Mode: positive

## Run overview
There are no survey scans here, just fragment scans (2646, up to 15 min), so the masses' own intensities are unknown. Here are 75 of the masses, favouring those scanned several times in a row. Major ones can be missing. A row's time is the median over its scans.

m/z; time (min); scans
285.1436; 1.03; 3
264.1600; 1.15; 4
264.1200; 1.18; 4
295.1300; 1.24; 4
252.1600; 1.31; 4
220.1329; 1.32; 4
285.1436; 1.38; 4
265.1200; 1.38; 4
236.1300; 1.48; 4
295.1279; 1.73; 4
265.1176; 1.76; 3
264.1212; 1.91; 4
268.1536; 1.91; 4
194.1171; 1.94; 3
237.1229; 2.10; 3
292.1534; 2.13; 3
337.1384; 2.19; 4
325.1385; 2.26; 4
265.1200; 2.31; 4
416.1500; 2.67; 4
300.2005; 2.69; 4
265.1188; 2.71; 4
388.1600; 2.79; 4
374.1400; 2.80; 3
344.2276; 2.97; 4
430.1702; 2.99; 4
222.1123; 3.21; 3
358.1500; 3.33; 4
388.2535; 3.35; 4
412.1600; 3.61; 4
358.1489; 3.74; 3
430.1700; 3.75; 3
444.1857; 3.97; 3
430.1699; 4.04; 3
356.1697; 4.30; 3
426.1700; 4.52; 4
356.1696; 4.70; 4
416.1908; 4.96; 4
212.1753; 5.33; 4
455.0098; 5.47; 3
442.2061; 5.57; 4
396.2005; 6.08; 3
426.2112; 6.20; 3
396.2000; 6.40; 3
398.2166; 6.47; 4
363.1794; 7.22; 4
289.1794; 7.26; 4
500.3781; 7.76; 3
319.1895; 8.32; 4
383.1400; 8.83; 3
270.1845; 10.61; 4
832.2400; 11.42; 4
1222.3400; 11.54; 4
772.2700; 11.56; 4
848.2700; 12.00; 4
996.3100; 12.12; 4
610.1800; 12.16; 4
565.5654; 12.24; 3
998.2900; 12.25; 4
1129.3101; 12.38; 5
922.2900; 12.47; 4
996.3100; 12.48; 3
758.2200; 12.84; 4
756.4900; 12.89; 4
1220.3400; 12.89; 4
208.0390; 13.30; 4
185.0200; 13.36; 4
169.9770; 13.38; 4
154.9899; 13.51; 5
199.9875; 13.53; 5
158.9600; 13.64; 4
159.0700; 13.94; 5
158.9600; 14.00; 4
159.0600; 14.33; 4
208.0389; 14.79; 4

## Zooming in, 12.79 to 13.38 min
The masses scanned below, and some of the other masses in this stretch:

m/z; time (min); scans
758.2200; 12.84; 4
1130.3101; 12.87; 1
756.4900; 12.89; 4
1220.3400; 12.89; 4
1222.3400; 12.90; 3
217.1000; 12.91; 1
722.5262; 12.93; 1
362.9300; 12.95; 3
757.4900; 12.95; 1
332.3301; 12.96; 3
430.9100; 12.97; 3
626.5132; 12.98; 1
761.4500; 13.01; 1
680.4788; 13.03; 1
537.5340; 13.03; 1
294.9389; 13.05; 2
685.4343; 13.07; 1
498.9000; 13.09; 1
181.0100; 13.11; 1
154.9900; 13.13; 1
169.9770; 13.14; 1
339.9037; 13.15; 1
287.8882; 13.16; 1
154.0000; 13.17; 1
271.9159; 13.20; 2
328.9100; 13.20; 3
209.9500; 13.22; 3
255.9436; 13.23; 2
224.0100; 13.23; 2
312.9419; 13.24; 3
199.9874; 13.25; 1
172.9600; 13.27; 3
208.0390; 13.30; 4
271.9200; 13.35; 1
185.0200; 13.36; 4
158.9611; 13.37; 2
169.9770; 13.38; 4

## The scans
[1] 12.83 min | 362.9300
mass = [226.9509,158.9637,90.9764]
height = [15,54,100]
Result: Reads as salt cluster ion. (p = 0.97)

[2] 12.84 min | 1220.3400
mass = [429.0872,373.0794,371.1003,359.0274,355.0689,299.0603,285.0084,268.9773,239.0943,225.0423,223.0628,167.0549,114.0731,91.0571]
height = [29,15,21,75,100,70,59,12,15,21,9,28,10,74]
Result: Reads as siloxane background ion. (p = 0.95)

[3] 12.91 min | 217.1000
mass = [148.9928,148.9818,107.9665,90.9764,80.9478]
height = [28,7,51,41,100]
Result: Reads as inorganic or metal-containing ion. A better scan would help confirm this. (p = 0.77)

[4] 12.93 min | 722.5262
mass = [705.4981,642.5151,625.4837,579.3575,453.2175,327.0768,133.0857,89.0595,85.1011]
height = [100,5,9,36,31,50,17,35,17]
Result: Ion formula probably C45H73NO4P+. (p = 0.51).
Assigned peaks: 705.4981 C45H70O4P+ (NH3 lost); 579.3575 C36H52O4P+ (C9H21N lost); 453.2175 C27H34O4P+; 327.0768 C18H16O4P+; 85.1011 C6H13+
Structure candidates for C45H69O4P [M+NH4]+, most likely first: tris(4-nonylphenyl) phosphate, CCCCCCCCCc1ccc(OP(=O)(Oc2ccc(CCCCCCCCC)cc2)Oc2ccc(CCCCCCCCC)cc2)cc1, p=0.20; tris(2-nonylphenyl) phosphate, CCCCCCCCCc1ccccc1OP(=O)(Oc1ccccc1CCCCCCCCC)Oc1ccccc1CCCCCCCCC, p=0.05; (3-nonylphenyl) bis(4-nonylphenyl) phosphate, CCCCCCCCCc1ccc(OP(=O)(Oc2ccc(CCCCCCCCC)cc2)Oc2cccc(CCCCCCCCC)c2)cc1, p=0.03; CC(C)CCCCCCc1ccc(OP(=O)(Oc2ccc(CCCCCCC(C)C)cc2)Oc2ccc(CCCCCCC(C)C)cc2)cc1 (in silico), p=0.03; not listed, p=0.69

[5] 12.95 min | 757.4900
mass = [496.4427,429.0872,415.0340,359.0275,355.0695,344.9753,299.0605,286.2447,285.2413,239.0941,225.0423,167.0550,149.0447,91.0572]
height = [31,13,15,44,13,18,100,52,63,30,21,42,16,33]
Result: Reads as siloxane background ion. A better scan would help confirm this. (p = 0.93)

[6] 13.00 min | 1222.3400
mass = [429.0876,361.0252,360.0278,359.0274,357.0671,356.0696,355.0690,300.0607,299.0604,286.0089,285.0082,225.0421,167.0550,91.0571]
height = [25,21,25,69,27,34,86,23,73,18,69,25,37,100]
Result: Reads as siloxane background ion. (p = 0.95)

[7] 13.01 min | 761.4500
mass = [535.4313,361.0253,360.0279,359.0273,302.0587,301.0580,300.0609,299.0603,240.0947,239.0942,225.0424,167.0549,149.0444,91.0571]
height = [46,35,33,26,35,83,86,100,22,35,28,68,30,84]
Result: Small ions: 149.0444 C5H9O5+.

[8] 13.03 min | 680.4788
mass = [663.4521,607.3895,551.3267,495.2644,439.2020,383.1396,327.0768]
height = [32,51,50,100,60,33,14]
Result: [M+NH4]+ of C42H63O4P: Tris(2,4-di-tert-butylphenyl)phosphate, CC(C)(C)c1ccc(OP(=O)(Oc2ccc(C(C)(C)C)cc2C(C)(C)C)Oc2ccc(C(C)(C)C)cc2C(C)(C)C)c(C(C)(C)C)c1, or an isomer much like it. (p = 0.92). Likely class: Organic phosphoric acids and derivatives.
Assigned peaks: 663.4521 C42H64O4P+ (NH3 lost); 607.3895 C38H56O4P+ (C4H11N lost); 551.3267 C34H48O4P+ (C8H19N lost); 495.2644 C30H40O4P+ (C12H27N lost); 439.2020 C26H32O4P+; 383.1396 C22H24O4P+; 327.0768 C18H16O4P+
Structure candidates for C42H63O4P [M+NH4]+, most likely first: Tris(2,4-di-tert-butylphenyl)phosphate, CC(C)(C)c1ccc(OP(=O)(Oc2ccc(C(C)(C)C)cc2C(C)(C)C)Oc2ccc(C(C)(C)C)cc2C(C)(C)C)c(C(C)(C)C)c1, p=0.42; not listed, p=0.58

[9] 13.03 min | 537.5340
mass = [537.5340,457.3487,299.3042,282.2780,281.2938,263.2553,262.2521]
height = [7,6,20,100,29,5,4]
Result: Likely N-[2-(hexadecanoylamino)ethyl]hexadecanamide, CCCCCCCCCCCCCCCC(=O)NCCNC(=O)CCCCCCCCCCCCCCC or a close isomer (C34H68N2O2, [M+H]+). (p = 0.72). Likely class: Fatty Acyls.
Assigned peaks: 537.5340 C34H69N2O2+ precursor; 299.3042 C18H39N2O+; 282.2780 C18H36NO+; 281.2938 C18H37N2+; 262.2521 C18H32N+

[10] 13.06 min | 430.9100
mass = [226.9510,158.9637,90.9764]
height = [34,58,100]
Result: Reads as salt cluster ion. (p = 0.80)

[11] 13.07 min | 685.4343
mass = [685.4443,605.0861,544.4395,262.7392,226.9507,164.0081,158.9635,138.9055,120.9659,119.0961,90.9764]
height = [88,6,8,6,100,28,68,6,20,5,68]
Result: Elutes with scan 8, and together they fit one molecule, C42H63O4P, as [M+NH4]+ there and [M+Na]+ here. That would make the ion C42H63NaO4P+.

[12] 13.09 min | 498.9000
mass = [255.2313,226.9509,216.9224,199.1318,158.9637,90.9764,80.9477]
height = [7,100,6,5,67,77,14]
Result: Reads as salt cluster ion. (p = 0.96)

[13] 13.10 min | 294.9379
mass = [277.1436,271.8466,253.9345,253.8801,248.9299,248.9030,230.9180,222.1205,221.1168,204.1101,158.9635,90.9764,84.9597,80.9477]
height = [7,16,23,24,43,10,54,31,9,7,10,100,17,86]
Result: Reads as salt cluster ion. (p = 0.80)

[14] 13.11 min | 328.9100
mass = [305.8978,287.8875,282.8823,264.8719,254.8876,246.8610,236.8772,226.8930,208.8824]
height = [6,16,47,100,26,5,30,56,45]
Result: Reads as inorganic or metal-containing ion. (p = 0.80)

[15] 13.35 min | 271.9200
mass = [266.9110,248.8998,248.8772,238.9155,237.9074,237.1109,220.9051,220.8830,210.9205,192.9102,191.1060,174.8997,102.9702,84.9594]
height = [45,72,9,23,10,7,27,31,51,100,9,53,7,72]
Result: Reads as inorganic or metal-containing ion. (p = 0.80)

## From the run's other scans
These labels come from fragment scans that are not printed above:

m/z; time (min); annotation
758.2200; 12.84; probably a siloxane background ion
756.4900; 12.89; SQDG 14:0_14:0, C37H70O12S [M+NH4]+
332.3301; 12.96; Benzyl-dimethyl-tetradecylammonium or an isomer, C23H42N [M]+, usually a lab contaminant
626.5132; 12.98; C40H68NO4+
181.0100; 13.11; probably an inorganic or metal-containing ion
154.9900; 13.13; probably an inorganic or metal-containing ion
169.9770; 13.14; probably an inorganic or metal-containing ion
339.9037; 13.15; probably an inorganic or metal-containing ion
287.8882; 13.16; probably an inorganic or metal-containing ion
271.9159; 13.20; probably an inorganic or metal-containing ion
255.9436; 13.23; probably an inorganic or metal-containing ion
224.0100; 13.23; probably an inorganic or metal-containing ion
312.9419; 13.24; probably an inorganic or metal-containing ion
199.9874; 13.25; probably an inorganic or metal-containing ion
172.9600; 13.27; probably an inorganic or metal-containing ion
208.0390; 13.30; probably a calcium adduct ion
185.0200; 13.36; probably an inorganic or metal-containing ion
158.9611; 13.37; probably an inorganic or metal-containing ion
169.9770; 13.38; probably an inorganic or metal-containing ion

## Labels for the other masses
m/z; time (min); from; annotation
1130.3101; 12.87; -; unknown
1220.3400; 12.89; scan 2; probably a siloxane background ion
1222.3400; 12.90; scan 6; probably a siloxane background ion
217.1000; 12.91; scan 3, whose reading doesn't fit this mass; unknown
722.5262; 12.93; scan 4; tentatively C45H73NO4P+
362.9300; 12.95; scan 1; probably a salt cluster ion
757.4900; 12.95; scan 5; probably a siloxane background ion
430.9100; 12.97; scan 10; probably a salt cluster ion
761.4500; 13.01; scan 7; unknown
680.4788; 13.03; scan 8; Tris(2,4-di-tert-butylphenyl)phosphate or an isomer, C42H63O4P [M+NH4]+, usually a lab contaminant
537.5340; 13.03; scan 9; likely N-[2-(hexadecanoylamino)ethyl]hexadecanamide or an isomer, C34H68N2O2 [M+H]+, usually a lab contaminant
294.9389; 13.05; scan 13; probably a salt cluster ion
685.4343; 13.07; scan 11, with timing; probably [M+Na]+ of the molecule that gives 680.4788 (Tris(2,4-di-tert-butylphenyl)phosphate or an isomer), usually a lab contaminant
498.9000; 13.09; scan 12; probably a salt cluster ion
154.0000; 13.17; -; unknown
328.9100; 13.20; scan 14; probably an inorganic or metal-containing ion
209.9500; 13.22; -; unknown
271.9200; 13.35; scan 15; probably an inorganic or metal-containing ion

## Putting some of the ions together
- At 13.03 min, 2 masses probably come from one molecule, Tris(2,4-di-tert-butylphenyl)phosphate or an isomer (C42H63O4P), usually a lab contaminant: 680.4788 [M+NH4]+ and 685.4343 [M+Na]+.